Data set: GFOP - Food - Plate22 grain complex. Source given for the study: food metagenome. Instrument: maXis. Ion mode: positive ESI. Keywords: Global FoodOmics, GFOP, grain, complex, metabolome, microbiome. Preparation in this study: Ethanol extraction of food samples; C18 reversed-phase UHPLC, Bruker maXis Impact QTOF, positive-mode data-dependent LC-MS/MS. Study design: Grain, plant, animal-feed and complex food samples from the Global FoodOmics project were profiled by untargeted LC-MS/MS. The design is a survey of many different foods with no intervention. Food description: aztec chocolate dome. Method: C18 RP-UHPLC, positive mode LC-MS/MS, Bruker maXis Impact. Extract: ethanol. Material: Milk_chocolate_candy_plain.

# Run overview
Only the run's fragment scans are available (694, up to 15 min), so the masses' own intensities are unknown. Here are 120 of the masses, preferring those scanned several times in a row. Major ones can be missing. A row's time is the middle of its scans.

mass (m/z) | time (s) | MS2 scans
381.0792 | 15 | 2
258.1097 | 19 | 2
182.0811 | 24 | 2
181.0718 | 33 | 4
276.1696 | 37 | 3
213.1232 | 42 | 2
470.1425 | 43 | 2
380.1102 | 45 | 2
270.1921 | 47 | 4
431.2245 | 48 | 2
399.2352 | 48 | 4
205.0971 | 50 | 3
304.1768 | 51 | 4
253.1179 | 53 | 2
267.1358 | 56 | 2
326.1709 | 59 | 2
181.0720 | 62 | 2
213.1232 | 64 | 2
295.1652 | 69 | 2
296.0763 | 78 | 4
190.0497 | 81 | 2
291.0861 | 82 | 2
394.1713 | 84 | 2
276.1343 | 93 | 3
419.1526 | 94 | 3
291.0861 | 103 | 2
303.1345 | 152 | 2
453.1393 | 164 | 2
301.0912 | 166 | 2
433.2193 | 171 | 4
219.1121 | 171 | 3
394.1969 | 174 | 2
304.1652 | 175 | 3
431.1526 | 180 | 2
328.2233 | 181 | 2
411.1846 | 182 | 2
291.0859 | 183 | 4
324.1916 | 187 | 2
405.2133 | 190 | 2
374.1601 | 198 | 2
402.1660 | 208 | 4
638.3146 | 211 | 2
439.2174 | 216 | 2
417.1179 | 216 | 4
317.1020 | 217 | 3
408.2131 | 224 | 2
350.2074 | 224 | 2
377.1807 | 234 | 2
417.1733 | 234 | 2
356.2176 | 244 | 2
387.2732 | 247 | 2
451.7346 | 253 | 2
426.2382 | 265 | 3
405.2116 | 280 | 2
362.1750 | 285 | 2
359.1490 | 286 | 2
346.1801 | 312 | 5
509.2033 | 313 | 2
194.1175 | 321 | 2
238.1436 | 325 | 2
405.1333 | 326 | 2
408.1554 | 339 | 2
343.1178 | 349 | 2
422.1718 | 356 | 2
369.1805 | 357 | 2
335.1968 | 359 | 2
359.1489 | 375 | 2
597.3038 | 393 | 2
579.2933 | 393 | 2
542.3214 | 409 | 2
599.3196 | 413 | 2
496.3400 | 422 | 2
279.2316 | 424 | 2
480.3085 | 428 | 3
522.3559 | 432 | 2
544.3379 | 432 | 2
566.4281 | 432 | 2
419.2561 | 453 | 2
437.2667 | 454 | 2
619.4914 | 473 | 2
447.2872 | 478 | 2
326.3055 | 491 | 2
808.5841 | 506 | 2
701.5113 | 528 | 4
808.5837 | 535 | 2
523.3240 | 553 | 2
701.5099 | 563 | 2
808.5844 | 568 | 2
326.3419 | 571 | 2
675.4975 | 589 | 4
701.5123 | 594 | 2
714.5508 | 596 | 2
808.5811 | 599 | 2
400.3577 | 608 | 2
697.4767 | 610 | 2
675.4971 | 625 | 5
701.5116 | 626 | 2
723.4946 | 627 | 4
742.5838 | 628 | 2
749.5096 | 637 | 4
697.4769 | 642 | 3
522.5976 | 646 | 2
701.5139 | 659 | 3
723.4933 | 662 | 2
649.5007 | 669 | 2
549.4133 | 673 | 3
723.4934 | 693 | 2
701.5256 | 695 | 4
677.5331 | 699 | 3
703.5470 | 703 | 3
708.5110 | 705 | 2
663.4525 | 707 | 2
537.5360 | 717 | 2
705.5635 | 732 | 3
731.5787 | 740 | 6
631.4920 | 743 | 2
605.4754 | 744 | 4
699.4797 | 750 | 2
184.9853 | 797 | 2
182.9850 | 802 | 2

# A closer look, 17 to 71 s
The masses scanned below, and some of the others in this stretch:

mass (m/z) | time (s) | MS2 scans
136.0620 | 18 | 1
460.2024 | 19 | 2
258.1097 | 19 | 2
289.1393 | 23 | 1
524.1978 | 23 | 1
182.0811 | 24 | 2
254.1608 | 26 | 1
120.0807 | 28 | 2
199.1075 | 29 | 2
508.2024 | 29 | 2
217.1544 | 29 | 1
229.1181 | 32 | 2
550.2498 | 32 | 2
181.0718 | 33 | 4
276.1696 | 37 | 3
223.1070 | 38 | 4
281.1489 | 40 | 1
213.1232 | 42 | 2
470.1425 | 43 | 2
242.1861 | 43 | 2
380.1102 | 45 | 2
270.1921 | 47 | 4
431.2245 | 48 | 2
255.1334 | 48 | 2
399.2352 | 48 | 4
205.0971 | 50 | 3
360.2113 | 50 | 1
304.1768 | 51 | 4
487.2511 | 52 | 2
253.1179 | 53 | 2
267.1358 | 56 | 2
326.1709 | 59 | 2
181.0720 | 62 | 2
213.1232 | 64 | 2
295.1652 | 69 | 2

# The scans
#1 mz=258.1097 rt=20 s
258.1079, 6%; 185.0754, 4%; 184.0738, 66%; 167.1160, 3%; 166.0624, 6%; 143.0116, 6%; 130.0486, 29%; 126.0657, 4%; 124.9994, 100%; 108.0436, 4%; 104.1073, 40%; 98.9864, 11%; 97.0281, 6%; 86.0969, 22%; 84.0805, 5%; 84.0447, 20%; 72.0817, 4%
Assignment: C8H20NO6P, [M+H]+: Glycero-3-phosphocholine or an isomer (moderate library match). C[N+](C)(C)CCOP(=O)([O-])OCC(O)CO. (Lipids and lipid-like molecules > Glycerophospholipids).
Assigned peaks:
  258.1079 C8H21NO6P+ (precursor)
  184.0738 C5H15NO4P+ loss of C3H6O2
  166.0624 C5H13NO3P+ loss of C3H8O3
  124.9994 C2H6O4P+ loss of C6H15NO2
  104.1073 C5H14NO+ loss of C3H7O5P
  86.0969 C5H12N+ loss of C3H9O6P

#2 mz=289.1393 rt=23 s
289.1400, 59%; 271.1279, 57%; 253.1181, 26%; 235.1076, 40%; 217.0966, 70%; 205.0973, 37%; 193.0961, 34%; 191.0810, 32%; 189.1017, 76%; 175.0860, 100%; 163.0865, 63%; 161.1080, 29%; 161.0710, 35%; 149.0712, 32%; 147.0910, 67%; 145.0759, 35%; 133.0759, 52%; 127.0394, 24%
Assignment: Likely formula C12H20N2O6 ([M+H]+, ion C12H21N2O6+). (p = 0.99). Likely class: Diazines.
Assigned peaks:
  289.1400 C12H21N2O6+ (precursor)
  271.1279 C12H19N2O5+ loss of H2O
  253.1181 C12H17N2O4+ loss of 2 H2O
  235.1076 C12H15N2O3+ loss of 3 H2O
  217.0966 C12H13N2O2+
  205.0973 C11H13N2O2+
  191.0810 C10H11N2O2+
  189.1017 C11H13N2O+
  175.0860 C10H11N2O+
  163.0865 C9H11N2O+
  161.1080 C10H13N2+
  161.0710 C9H9N2O+
  149.0712 C8H9N2O+
  147.0910 C9H11N2+
  145.0759 C9H9N2+
  133.0759 C8H9N2+
  127.0394 C6H7O3+ loss of C6H14N2O3
Chance of each structure for C12H20N2O6 [M+H]+:
  4-[6-(2,3,4-trihydroxybutyl)pyrazin-2-yl]butane-1,2,3-triol, OCC(O)C(O)Cc1cncc(CC(O)C(O)CO)n1, p=9%
  4-[5-(2,3,4-trihydroxybutyl)pyrazin-2-yl]butane-1,2,3-triol, OCC(O)C(O)Cc1cnc(CC(O)C(O)CO)cn1 (in silico), p=6%
  other, p=85%

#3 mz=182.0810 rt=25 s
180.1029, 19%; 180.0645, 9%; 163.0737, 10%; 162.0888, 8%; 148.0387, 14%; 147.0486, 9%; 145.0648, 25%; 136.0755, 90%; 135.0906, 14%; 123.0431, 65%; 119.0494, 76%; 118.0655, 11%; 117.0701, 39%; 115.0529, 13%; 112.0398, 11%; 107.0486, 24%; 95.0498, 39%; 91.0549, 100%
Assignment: Level 3: C9H11NO3 | [M+H]+ | Tyrosine or isomer | NC(Cc1ccc(O)cc1)C(=O)O Alternative with the same formula: 3-Hydroxyphenylalanine (NC(Cc1cccc(O)c1)C(=O)O). Compound class: Carboxylic acids and derivatives.
Assigned peaks:
  136.0755 C8H10NO+ loss of CH2O2
  119.0494 C8H7O+ loss of CH5NO2
  118.0655 C8H8N+ loss of CH2O2 + H2O
  107.0486 C7H7O+ loss of C2H5NO2
  95.0498 C6H7O+ loss of C3H5NO2
  91.0549 C7H7+ loss of C2H5NO3

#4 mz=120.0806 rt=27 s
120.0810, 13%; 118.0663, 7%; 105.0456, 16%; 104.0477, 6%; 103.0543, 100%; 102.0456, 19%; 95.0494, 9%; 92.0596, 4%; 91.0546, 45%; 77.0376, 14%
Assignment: Ion formula C8H10N+; adduct and structure open. (p = 1.00).
Assigned peaks:
  120.0810 C8H10N+ (precursor)
  103.0543 C8H7+ loss of NH3
  102.0456 C8H6+•
  91.0546 C7H7+ loss of CH3N

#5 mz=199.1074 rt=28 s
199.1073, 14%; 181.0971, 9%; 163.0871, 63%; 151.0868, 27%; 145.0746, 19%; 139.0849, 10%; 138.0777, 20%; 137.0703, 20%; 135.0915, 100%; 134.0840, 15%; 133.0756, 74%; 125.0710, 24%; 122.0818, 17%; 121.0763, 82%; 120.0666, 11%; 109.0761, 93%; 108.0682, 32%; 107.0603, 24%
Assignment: Likely formula C9H14N2O3 ([M+H]+, ion C9H15N2O3+). (p = 0.99). Likely class: Diazines.
Assigned peaks:
  199.1073 C9H15N2O3+ (precursor)
  181.0971 C9H13N2O2+ loss of H2O
  163.0871 C9H11N2O+ loss of 2 H2O
  151.0868 C8H11N2O+ loss of CH4O2
  137.0703 C7H9N2O+ loss of C2H6O2
  135.0915 C8H11N2+ loss of CH2O2 + H2O
  134.0840 C8H10N2+•
  133.0756 C8H9N2+
  125.0710 C6H9N2O+ loss of C3H6O2
  121.0763 C7H9N2+ loss of C2H6O3
  120.0666 C4H10NO3+ loss of C5H5N
  109.0761 C6H9N2+ loss of C3H6O3
  108.0682 C6H8N2+•
  107.0603 C6H7N2+ loss of C3H8O3
Chance of each structure for C9H14N2O3 [M+H]+:
  2-Methyl-3-(2',3',4'-trihydroxybutyl)pyrazine, Cc1nccnc1CC(O)C(O)CO, p=36%
  4-(6-methylpyrazin-2-yl)butane-1,2,3-triol, Cc1cncc(CC(O)C(O)CO)n1, p=17%
  other, p=47%

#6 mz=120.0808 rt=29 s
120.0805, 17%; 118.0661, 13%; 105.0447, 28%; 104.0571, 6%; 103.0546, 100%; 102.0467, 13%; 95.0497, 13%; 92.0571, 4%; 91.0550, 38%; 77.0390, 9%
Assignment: Ion formula C8H10N+; adduct and structure open. (p = 1.00).
Assigned peaks:
  120.0805 C8H10N+ (precursor)
  103.0546 C8H7+ loss of NH3
  102.0467 C8H6+•
  91.0550 C7H7+ loss of CH3N
  77.0390 C6H5+ loss of C2H5N

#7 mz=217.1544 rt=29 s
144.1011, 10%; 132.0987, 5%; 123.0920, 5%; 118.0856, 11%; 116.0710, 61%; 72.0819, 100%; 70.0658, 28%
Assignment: Likely formula C10H20N2O3 ([M+H]+, ion C10H21N2O3+). (p = 0.96). Likely class: Carboxylic acids and derivatives.
Assigned peaks:
  144.1011 C7H14NO2+ loss of C3H7NO
  123.0920 C7H11N2+
  118.0856 C5H12NO2+ loss of C5H9NO
  116.0710 C5H10NO2+ loss of C5H11NO
  70.0658 C4H8N+ loss of C6H13NO3
Chance of each structure for C10H20N2O3 [M+H]+:
  Valylvaline, CC(C)C(N)C(=O)NC(C(=O)O)C(C)C, p=16%
  other, p=84%

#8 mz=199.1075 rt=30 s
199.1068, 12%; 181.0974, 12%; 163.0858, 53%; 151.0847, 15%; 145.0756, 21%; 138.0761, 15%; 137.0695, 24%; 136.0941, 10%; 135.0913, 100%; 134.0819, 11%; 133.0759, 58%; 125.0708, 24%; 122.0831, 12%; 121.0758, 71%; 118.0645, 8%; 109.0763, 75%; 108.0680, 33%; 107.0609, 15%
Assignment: Likely formula C9H14N2O3 ([M+H]+, ion C9H15N2O3+). (p = 1.00). Likely class: Diazines.
Assigned peaks:
  199.1068 C9H15N2O3+ (precursor)
  181.0974 C9H13N2O2+ loss of H2O
  163.0858 C9H11N2O+ loss of 2 H2O
  145.0756 C9H9N2+ loss of 3 H2O
  135.0913 C8H11N2+ loss of CH2O2 + H2O
  133.0759 C8H9N2+
  125.0708 C6H9N2O+ loss of C3H6O2
  122.0831 C7H10N2+•
  121.0758 C7H9N2+ loss of C2H6O3
  118.0645 C8H8N+
  109.0763 C6H9N2+ loss of C3H6O3
  108.0680 C6H8N2+•
  107.0609 C6H7N2+ loss of C3H8O3
Chance of each structure for C9H14N2O3 [M+H]+:
  2-Methyl-3-(2',3',4'-trihydroxybutyl)pyrazine, Cc1nccnc1CC(O)C(O)CO, p=36%
  4-(6-methylpyrazin-2-yl)butane-1,2,3-triol, Cc1cncc(CC(O)C(O)CO)n1, p=17%
  other, p=47%

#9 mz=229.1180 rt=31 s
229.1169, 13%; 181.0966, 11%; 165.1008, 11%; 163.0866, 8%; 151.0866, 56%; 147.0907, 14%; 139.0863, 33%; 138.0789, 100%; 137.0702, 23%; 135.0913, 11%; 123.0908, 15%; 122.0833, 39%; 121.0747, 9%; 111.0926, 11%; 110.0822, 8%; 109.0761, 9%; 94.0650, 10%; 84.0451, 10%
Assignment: Likely formula C10H16N2O4 ([M+H]+, ion C10H17N2O4+). (p = 0.94). Likely class: Diazines.
Assigned peaks:
  229.1169 C10H17N2O4+ (precursor)
  181.0966 C9H13N2O2+ loss of CH4O2
  163.0866 C9H11N2O+
  151.0866 C8H11N2O+ loss of C2H6O3
  139.0863 C7H11N2O+ loss of C3H6O3
  138.0789 C7H10N2O+•
  137.0702 C7H9N2O+ loss of C3H8O3
  135.0913 C8H11N2+ loss of C2H6O4
  123.0908 C7H11N2+ loss of C3H6O4
  122.0833 C7H10N2+•
  111.0926 C6H11N2+ loss of C4H6O4
  109.0761 C6H9N2+ loss of C4H8O4
  94.0650 C6H8N+ loss of C4H9NO4
  84.0451 C4H6NO+ loss of C6H11NO3
Chance of each structure for C10H16N2O4 [M+H]+:
  1-(5,6-dimethylpyrazin-2-yl)butane-1,2,3,4-tetrol, Cc1ncc(C(O)C(O)C(O)CO)nc1C, p=19%
  other, p=81%

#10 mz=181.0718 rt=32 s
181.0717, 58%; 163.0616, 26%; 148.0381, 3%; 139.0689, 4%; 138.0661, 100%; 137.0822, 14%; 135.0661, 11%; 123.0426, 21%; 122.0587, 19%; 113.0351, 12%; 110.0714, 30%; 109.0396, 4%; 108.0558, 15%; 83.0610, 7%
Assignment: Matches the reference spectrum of Theobromine. Formula C7H8N4O2, ion [M+H]+, structure Cn1cnc2c1c(=O)[nH]c(=O)n2C. Regioisomers cannot be ruled out by MS2. Class: Imidazopyrimidines.
Assigned peaks:
  181.0717 C7H9N4O2+ (precursor)
  163.0616 C7H7N4O+ loss of H2O
  138.0661 C6H8N3O+ loss of HNCO
  137.0822 C6H9N4+ loss of CO2
  135.0661 C6H7N4+ loss of CH2O2
  123.0426 C5H5N3O+•
  122.0587 C5H6N4+•
  113.0351 C4H5N2O2+ loss of C3H4N2
  110.0714 C5H8N3+ loss of C2HNO2
  109.0396 C5H5N2O+ loss of C2H4N2O
  108.0558 C5H6N3+ loss of C2H3NO2
  83.0610 C4H7N2+ loss of C3H2N2O2

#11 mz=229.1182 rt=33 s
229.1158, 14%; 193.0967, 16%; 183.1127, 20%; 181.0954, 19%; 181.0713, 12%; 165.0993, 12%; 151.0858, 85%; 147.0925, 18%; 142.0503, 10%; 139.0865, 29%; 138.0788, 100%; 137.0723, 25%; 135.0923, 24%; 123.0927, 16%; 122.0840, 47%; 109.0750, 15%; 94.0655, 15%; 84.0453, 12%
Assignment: Likely formula C10H16N2O4 ([M+H]+, ion C10H17N2O4+). (p = 0.93). Likely class: Diazines.
Assigned peaks:
  229.1158 C10H17N2O4+ (precursor)
  193.0967 C10H13N2O2+ loss of 2 H2O
  183.1127 C9H15N2O2+ loss of CH2O2
  151.0858 C8H11N2O+ loss of C2H6O3
  147.0925 C9H11N2+
  142.0503 C6H8NO3+ loss of C4H9NO
  139.0865 C7H11N2O+ loss of C3H6O3
  138.0788 C7H10N2O+•
  135.0923 C8H11N2+ loss of C2H6O4
  123.0927 C7H11N2+ loss of C3H6O4
  122.0840 C7H10N2+•
  94.0655 C6H8N+ loss of C4H9NO4
  84.0453 C4H6NO+ loss of C6H11NO3
Chance of each structure for C10H16N2O4 [M+H]+:
  1-(5,6-dimethylpyrazin-2-yl)butane-1,2,3,4-tetrol, Cc1ncc(C(O)C(O)C(O)CO)nc1C, p=19%
  other, p=81%

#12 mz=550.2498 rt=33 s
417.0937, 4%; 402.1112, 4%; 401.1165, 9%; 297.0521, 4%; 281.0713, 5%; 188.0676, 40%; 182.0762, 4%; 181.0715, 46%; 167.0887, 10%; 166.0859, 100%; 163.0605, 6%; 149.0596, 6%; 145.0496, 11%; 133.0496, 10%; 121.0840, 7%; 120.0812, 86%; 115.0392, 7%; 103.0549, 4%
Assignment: Small ions: 120.0812 C8H10N+, 115.0392 C5H7O3+. Possible markers: 120.0812 (phenylalanine immonium). No formula scored well. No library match.

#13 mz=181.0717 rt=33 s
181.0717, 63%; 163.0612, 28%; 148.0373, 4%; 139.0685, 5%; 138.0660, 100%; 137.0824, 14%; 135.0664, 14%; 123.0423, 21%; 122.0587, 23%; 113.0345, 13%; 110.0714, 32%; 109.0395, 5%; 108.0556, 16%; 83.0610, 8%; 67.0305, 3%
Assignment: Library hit: Theobromine; C7H8N4O2; [M+H]+; Cn1cnc2c1c(=O)[nH]c(=O)n2C. A positional isomer or stereoisomer could give the same spectrum. (Organoheterocyclic compounds / Imidazopyrimidines).
Assigned peaks:
  181.0717 C7H9N4O2+ (precursor)
  163.0612 C7H7N4O+ loss of H2O
  138.0660 C6H8N3O+ loss of HNCO
  137.0824 C6H9N4+ loss of CO2
  135.0664 C6H7N4+ loss of CH2O2
  123.0423 C5H5N3O+•
  122.0587 C5H6N4+•
  113.0345 C4H5N2O2+ loss of C3H4N2
  110.0714 C5H8N3+ loss of C2HNO2
  109.0395 C5H5N2O+ loss of C2H4N2O
  108.0556 C5H6N3+ loss of C2H3NO2
  83.0610 C4H7N2+ loss of C3H2N2O2

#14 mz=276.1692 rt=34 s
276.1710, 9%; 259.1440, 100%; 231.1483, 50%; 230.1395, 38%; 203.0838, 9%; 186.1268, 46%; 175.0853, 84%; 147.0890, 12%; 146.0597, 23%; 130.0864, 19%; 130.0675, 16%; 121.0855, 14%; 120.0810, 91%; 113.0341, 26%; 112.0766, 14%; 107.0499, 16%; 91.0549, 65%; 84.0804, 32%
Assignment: Ion formula C15H22N3O2+; adduct and structure open. (p = 1.00). Likely class: Carboxylic acids and derivatives.
Assigned peaks:
  276.1710 C15H22N3O2+ (precursor)
  259.1440 C15H19N2O2+ loss of NH3
  231.1483 C14H19N2O+ loss of CH3NO
  146.0597 C9H8NO+ loss of C6H14N2O
  130.0864 C6H12NO2+ loss of C9H10N2
  120.0810 C8H10N+ loss of C7H12N2O2
  113.0341 C4H5N2O2+ loss of C11H17N
  112.0766 C6H10NO+ loss of C9H12N2O
  107.0499 C7H7O+ loss of C8H15N3O
  91.0549 C7H7+ loss of C8H15N3O2
  84.0804 C5H10N+ loss of C10H12N2O2
Chance of each structure for C15H21N3O2 [M+H]+:
  3-(4-aminobutyl)-6-benzylpiperazine-2,5-dione, NCCCCC1NC(=O)C(Cc2ccccc2)NC1=O, p=41%
  other, p=59%

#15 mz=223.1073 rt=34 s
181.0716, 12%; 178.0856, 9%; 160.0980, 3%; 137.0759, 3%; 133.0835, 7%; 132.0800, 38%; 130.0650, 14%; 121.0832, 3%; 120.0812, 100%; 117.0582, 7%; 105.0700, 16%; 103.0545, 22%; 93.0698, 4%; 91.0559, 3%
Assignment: Likely formula C11H14N2O3 ([M+H]+, ion C11H15N2O3+). (p = 0.93). Likely class: Carboxylic acids and derivatives.
Assigned peaks:
  178.0856 C10H12NO2+ loss of CH3NO
  132.0800 C9H10N+ loss of C2H5NO3
  130.0650 C9H8N+ loss of C2H7NO3
  120.0812 C8H10N+ loss of C3H5NO3
  105.0700 C8H9+ loss of C3H6N2O3
  103.0545 C8H7+ loss of C3H8N2O3
Chance of each structure for C11H14N2O3 [M+H]+:
  Glycyl-phenylalanine, NCC(=O)NC(Cc1ccccc1)C(=O)O, p=11%
  other, p=89%

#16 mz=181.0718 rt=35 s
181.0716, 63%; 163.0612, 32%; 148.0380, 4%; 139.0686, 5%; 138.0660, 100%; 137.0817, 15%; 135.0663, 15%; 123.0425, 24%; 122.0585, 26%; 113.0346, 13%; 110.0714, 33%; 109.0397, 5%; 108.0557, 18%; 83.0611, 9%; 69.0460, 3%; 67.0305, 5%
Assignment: Neutral formula C7H8N4O2 ([M+H]+); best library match Theobromine, SMILES Cn1cnc2c1c(=O)[nH]c(=O)n2C. (Organoheterocyclic compounds / Imidazopyrimidines).
Assigned peaks:
  181.0716 C7H9N4O2+ (precursor)
  163.0612 C7H7N4O+ loss of H2O
  138.0660 C6H8N3O+ loss of HNCO
  137.0817 C6H9N4+ loss of CO2
  135.0663 C6H7N4+ loss of CH2O2
  123.0425 C5H5N3O+•
  122.0585 C5H6N4+•
  113.0346 C4H5N2O2+ loss of C3H4N2
  110.0714 C5H8N3+ loss of C2HNO2
  109.0397 C5H5N2O+ loss of C2H4N2O
  108.0557 C5H6N3+ loss of C2H3NO2
  83.0611 C4H7N2+ loss of C3H2N2O2

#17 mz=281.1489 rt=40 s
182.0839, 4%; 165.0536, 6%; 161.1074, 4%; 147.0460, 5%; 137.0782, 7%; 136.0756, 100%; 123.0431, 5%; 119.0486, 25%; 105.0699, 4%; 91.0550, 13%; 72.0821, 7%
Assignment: Likely formula C14H20N2O4 ([M+H]+, ion C14H21N2O4+). (p = 0.97). Likely class: Carboxylic acids and derivatives.
Assigned peaks:
  136.0756 C8H10NO+ loss of C6H11NO3
  119.0486 C8H7O+ loss of C6H14N2O3
  91.0550 C7H7+ loss of C7H14N2O4
Chance of each structure for C14H20N2O4 [M+H]+:
  CCCC(N)C(=O)NC(Cc1ccc(O)cc1)C(=O)O, p=11%
  Tyrosyl-Valine, CC(C)C(NC(=O)C(N)Cc1ccc(O)cc1)C(=O)O, p=5%
  CCC(CN)C(=O)NC(Cc1ccc(O)cc1)C(=O)O, p=3%
  other, p=81%

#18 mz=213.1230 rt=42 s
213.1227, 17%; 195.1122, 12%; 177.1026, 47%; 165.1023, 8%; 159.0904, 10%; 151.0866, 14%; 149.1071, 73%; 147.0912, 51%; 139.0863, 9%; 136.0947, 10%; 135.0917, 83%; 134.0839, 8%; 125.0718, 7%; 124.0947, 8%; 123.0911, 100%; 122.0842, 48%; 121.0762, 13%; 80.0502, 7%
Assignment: Likely formula C10H16N2O3 ([M+H]+, ion C10H17N2O3+). (p = 0.99). Likely class: Diazines.
Assigned peaks:
  213.1227 C10H17N2O3+ (precursor)
  195.1122 C10H15N2O2+ loss of H2O
  177.1026 C10H13N2O+ loss of 2 H2O
  165.1023 C9H13N2O+ loss of CH4O2
  151.0866 C8H11N2O+ loss of C2H6O2
  149.1071 C9H13N2+ loss of CH2O2 + H2O
  147.0912 C9H11N2+
  139.0863 C7H11N2O+ loss of C3H6O2
  135.0917 C8H11N2+ loss of C2H6O3
  125.0718 C6H9N2O+ loss of C4H8O2
  123.0911 C7H11N2+ loss of C3H6O3
  122.0842 C7H10N2+•
  121.0762 C7H9N2+ loss of C3H8O3
  80.0502 C5H6N+ loss of C5H11NO3
Chance of each structure for C10H16N2O3 [M+H]+:
  4-(5,6-dimethylpyrazin-2-yl)butane-1,2,3-triol, Cc1ncc(CC(O)C(O)CO)nc1C, p=13%
  Cc1cnc(C)c(CC(O)C(O)CO)n1 (in silico), p=6%
  Cc1cnc(CC(O)C(O)CO)c(C)n1 (in silico), p=3%
  other, p=78%

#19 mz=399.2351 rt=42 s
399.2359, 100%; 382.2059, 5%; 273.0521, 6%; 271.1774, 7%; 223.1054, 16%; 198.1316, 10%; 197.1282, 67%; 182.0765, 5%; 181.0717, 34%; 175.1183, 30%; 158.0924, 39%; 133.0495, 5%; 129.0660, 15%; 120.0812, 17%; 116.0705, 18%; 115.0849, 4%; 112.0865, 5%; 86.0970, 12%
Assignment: Likely formula C17H30N6O5 ([M+H]+, ion C17H31N6O5+). (p = 0.96). Likely class: Polypeptides.
Assigned peaks:
  399.2359 C17H31N6O5+ (precursor)
  271.1774 C12H23N4O3+ loss of C5H8N2O2
  197.1282 C10H17N2O2+
  181.0717 C7H9N4O2+
  175.1183 C6H15N4O2+
  158.0924 C6H12N3O2+
  133.0495 C5H9O4+
  129.0660 C5H9N2O2+
  120.0812 C8H10N+
  116.0705 C5H10NO2+
  112.0865 C5H10N3+
  86.0970 C5H12N+
Chance of each structure for C17H30N6O5 [M+H]+:
  CC(C)CC(NC(=O)C1CCC(=O)N1)C(=O)NC(CCCN=C(N)N)C(=O)O, p=15%
  Pyroglutamylisoleucylarginine, CCC(C)C(NC(=O)C1CCC(=O)N1)C(=O)NC(CCCN=C(N)N)C(=O)O, p=7%
  other, p=78%

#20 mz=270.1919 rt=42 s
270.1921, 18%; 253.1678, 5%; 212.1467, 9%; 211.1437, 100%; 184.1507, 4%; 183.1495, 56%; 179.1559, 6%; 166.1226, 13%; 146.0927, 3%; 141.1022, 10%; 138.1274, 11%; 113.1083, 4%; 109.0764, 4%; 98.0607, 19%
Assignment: Likely formula C12H23N5O2 ([M+H]+, ion C12H24N5O2+). (p = 0.96). Likely class: Carboxylic acids and derivatives.
Assigned peaks:
  270.1921 C12H24N5O2+ (precursor)
  211.1437 C11H19N2O2+ loss of CH5N3
  183.1495 C10H19N2O+ loss of C2H5N3O
  166.1226 C10H16NO+ loss of C2H8N4O
  141.1022 C7H13N2O+ loss of C5H11N3O
  138.1274 C9H16N+ loss of C3H8N4O2
  98.0607 C5H8NO+ loss of C7H16N4O
Chance of each structure for C12H23N5O2 [M+H]+:
  cyclo(L-Leu-Arg), CC(C)CC1NC(=O)C(CCCNC(=N)N)NC1=O, p=44%
  CCC(C)C1NC(=O)C(CCCNC(=N)N)NC1=O (in silico), p=7%
  other, p=49%

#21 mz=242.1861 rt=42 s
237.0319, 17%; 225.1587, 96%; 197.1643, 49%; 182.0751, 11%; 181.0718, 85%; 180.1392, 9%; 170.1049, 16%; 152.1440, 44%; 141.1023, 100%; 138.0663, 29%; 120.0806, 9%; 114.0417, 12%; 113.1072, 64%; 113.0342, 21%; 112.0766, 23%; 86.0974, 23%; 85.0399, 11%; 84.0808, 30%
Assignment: Best ion formula, uncertain: C12H24N3O2+. (p = 0.55).
Assigned peaks:
  197.1643 C11H21N2O+ loss of CH3NO
  180.1392 C11H18NO+ loss of CH6N2O
  152.1440 C10H18N+ loss of C2H6N2O2
  141.1023 C7H13N2O+ loss of C5H11NO
  120.0806 C8H10N+
  113.1072 C6H13N2+ loss of C6H11NO2
  113.0342 C4H5N2O2+ loss of C8H19N
  112.0766 C6H10NO+ loss of C6H14N2O
  86.0974 C5H12N+ loss of C7H12N2O2
  85.0399 C3H5N2O+ loss of C9H19NO
  84.0808 C5H10N+ loss of C7H14N2O2
Chance of each structure for C12H23N3O2 [M+H]+:
  3-(4-aminobutyl)-6-(2-methylpropyl)piperazine-2,5-dione, CC(C)CC1NC(=O)C(CCCCN)NC1=O, p=14%
  3-(4-aminobutyl)-6-[(2S)-butan-2-yl]piperazine-2,5-dione, CCC(C)C1NC(=O)C(CCCCN)NC1=O (in silico), p=9%
  other, p=77%

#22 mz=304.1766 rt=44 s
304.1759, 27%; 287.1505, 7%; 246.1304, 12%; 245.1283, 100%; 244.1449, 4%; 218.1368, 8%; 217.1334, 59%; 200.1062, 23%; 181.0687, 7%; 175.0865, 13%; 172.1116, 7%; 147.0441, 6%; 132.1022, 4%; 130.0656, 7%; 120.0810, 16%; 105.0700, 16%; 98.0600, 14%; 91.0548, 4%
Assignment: [M+H]+ of C15H21N5O2; probably N=C(N)NCCCC1NC(=O)C(Cc2ccccc2)NC1=O or a near isomer. (p = 0.73). Likely class: Carboxylic acids and derivatives.
Assigned peaks:
  304.1759 C15H22N5O2+ (precursor)
  287.1505 C15H19N4O2+ loss of NH3
  245.1283 C14H17N2O2+ loss of CH5N3
  244.1449 C14H18N3O+ loss of CH4N2O
  217.1334 C13H17N2O+ loss of C2H5N3O
  175.0865 C10H11N2O+ loss of C5H11N3O
  172.1116 C12H14N+ loss of C3H8N4O2
  147.0441 C9H7O2+ loss of C6H15N5
  130.0656 C9H8N+ loss of C6H14N4O2
  120.0810 C8H10N+ loss of C7H12N4O2
  105.0700 C8H9+ loss of C7H13N5O2
  98.0600 C5H8NO+
  91.0548 C7H7+

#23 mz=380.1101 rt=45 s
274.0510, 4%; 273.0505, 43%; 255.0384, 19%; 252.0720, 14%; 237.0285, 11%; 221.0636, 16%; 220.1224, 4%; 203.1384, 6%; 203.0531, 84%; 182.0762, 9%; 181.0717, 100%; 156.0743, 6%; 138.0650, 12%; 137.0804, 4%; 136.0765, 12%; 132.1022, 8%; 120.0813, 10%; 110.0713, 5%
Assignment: Small ions: 136.0765 C8H10NO+, 132.1022 C6H14NO2+, 120.0813 C8H10N+, 110.0713 C5H8N3+. No formula scored well. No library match.

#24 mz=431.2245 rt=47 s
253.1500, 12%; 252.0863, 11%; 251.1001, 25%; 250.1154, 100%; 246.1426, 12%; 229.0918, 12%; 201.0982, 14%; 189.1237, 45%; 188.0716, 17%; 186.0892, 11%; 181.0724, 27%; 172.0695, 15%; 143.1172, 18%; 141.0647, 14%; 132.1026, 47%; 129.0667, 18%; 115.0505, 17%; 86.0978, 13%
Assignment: Likely formula C17H30N6O7 ([M+H]+, ion C17H31N6O7+). A better scan would help confirm this. (p = 0.88).
Assigned peaks:
  253.1500 C8H21N4O5+ loss of C9H10N2O2
  252.0863 C12H14NO5+ loss of C5H17N5O2
  250.1154 C7H16N5O5+ loss of C10H15NO2
  201.0982 C7H13N4O3+
  189.1237 C8H17N2O3+
  188.0716 C11H10NO2+
  181.0724 C7H9N4O2+
  143.1172 C7H15N2O+
  132.1026 C6H14NO2+
  129.0667 C5H9N2O2+
  115.0505 C4H7N2O2+
Chance of each structure for C17H30N6O7 [M+H]+:
  CC(C)CC(NC(=O)CNC(=O)CNC(=O)CNC(=O)CNC(=O)C(C)N)C(=O)O (in silico), p=12%
  other, p=88%

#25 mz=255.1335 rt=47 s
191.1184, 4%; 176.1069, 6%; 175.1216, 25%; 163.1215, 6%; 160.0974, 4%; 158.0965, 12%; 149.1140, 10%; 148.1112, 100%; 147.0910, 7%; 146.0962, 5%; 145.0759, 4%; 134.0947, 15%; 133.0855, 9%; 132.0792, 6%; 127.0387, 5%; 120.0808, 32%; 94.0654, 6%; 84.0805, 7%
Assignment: Likely formula C12H18N2O4 ([M+H]+, ion C12H19N2O4+).

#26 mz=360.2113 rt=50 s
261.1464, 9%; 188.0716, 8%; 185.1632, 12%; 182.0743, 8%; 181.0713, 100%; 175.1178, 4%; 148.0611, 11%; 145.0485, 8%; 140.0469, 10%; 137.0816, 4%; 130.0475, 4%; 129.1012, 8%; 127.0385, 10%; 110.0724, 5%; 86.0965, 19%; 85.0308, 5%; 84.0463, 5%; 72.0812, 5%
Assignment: Likely formula C16H29N3O6 ([M+H]+, ion C16H30N3O6+). (p = 0.96).
Assigned peaks:
  188.0716 C11H10NO2+
  181.0713 C6H13O6+ loss of C10H17N3
  148.0611 C5H10NO4+
  137.0816 C5H13O4+
  127.0385 C6H7O3+
  86.0965 C5H12N+
  72.0812 C4H10N+
Chance of each structure for C16H29N3O6 [M+H]+:
  Val-Leu-Glu, CC(C)CC(NC(=O)C(N)C(C)C)C(=O)NC(CCC(=O)O)C(=O)O, p=15%
  Leu-Val-Glu, CC(C)CC(N)C(=O)NC(C(=O)NC(CCC(=O)O)C(=O)O)C(C)C, p=7%
  Val-Ile-Glu, CCC(C)C(NC(=O)C(N)C(C)C)C(=O)NC(CCC(=O)O)C(=O)O, p=4%
  other, p=74%

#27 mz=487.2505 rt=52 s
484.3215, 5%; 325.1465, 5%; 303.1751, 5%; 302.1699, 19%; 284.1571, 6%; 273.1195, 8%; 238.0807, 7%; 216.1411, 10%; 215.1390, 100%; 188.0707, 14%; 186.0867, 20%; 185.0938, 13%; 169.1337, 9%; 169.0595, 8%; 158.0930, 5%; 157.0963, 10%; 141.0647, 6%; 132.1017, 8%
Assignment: Likely formula C20H34N6O8 ([M+H]+, ion C20H35N6O8+). (p = 0.95).
Assigned peaks:
  325.1465 C9H21N6O7+ loss of C11H14O
  284.1571 C8H22N5O6+
  273.1195 C10H17N4O5+
  215.1390 C10H19N2O3+
  188.0707 C11H10NO2+
  186.0867 C7H12N3O3+
  169.1337 C9H17N2O+
  158.0930 C6H12N3O2+
  132.1017 C6H14NO2+
Chance of each structure for C20H34N6O8 [M+H]+:
  CC(N)C(=O)NC(CC(N)=O)C(=O)NC(CO)C(=O)N1CCCC1C(=O)NC(C(=O)O)C(C)C (in silico), p=13%
  CC(C)C(NC(=O)C1CCCN1C(=O)C(CO)NC(=O)C(CCC(N)=O)NC(=O)CN)C(=O)O (in silico), p=8%
  other, p=79%

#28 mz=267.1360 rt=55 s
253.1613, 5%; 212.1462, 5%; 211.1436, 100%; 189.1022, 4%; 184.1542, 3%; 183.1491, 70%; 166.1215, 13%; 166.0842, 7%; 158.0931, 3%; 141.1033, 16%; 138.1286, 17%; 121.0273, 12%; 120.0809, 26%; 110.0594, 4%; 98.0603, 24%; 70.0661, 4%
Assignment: Small ions: 138.1286 C9H16N+, 120.0809 C8H10N+, 98.0603 C5H8NO+. Possible markers: 120.0809 (phenylalanine immonium). No formula scored well. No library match.

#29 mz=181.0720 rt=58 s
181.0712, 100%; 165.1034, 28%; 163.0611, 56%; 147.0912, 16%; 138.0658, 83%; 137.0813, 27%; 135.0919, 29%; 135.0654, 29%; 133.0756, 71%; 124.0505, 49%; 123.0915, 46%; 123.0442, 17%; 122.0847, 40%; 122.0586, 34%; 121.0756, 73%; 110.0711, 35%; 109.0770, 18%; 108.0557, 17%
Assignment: [M+H]+ of C7H8N4O2; best candidate, uncertain: Theobromine, Cn1cnc2c1c(=O)[nH]c(=O)n2C.

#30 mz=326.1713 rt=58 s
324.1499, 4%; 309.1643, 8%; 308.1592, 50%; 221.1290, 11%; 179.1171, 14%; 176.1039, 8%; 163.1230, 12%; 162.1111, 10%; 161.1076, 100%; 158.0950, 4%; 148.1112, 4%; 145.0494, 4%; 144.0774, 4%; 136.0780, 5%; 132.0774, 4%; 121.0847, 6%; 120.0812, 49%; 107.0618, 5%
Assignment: Best ion formula, uncertain: C15H24N3O5+. (p = 0.65).
Assigned peaks:
  308.1592 C15H22N3O4+ loss of H2O
  221.1290 C12H17N2O2+ loss of C3H7NO3
  179.1171 C10H15N2O+ loss of C5H9NO4
  176.1039 C6H14N3O3+ loss of C9H10O2
  163.1230 C10H15N2+ loss of C5H9NO5
  161.1076 C10H13N2+ loss of C5H11NO5
  145.0494 C6H9O4+ loss of C9H15N3O
  144.0774 C5H10N3O2+ loss of C10H14O3
  132.0774 C4H10N3O2+ loss of C11H14O3
  120.0812 C8H10N+

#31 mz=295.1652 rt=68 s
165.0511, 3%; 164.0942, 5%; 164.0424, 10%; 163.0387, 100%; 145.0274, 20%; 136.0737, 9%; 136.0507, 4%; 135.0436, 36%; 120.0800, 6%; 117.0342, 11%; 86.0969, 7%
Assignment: Small ions: 86.0969 C5H12N+. Candidate ion formulas, none certain: C15H23N2O4+, score 0.44. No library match.

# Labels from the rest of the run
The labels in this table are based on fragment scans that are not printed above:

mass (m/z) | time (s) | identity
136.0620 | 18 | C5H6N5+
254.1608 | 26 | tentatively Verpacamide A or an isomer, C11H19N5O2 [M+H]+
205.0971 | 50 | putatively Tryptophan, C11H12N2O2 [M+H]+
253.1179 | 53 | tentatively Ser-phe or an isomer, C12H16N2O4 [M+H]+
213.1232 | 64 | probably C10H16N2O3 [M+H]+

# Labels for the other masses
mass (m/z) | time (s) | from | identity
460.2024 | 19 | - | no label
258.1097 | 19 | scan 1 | tentatively Glycero-3-phosphocholine or an isomer, C8H20NO6P [M+H]+
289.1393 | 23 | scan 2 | probably C12H20N2O6 [M+H]+
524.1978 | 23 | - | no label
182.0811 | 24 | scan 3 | tentatively Tyrosine or an isomer, C9H11NO3 [M+H]+
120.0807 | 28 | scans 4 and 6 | C8H10N+
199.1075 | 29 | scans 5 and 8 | probably C9H14N2O3 [M+H]+
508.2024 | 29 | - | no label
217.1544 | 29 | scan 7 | probably C10H20N2O3 [M+H]+
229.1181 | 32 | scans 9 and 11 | probably C10H16N2O4 [M+H]+
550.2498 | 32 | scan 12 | no label
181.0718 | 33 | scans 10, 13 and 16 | putatively Theobromine, C7H8N4O2 [M+H]+
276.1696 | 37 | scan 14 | C15H22N3O2+
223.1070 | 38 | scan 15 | probably C11H14N2O3 [M+H]+
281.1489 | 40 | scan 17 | probably C14H20N2O4 [M+H]+
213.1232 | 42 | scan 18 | probably C10H16N2O3 [M+H]+
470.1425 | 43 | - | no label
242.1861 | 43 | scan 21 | tentatively C12H24N3O2+
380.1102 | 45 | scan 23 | no label
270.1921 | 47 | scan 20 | probably C12H23N5O2 [M+H]+
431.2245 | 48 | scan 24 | probably C17H30N6O7 [M+H]+
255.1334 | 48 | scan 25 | probably C12H18N2O4 [M+H]+
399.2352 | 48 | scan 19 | probably C17H30N6O5 [M+H]+
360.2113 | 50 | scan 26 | probably C16H29N3O6 [M+H]+
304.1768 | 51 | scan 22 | likely N=C(N)NCCCC1NC(=O)C(Cc2ccccc2)NC1=O or an isomer, C15H21N5O2 [M+H]+
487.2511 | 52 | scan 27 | probably C20H34N6O8 [M+H]+
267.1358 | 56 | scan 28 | no label
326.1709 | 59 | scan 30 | tentatively C15H24N3O5+
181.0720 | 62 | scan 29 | tentatively Theobromine, C7H8N4O2 [M+H]+
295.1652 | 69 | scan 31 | no label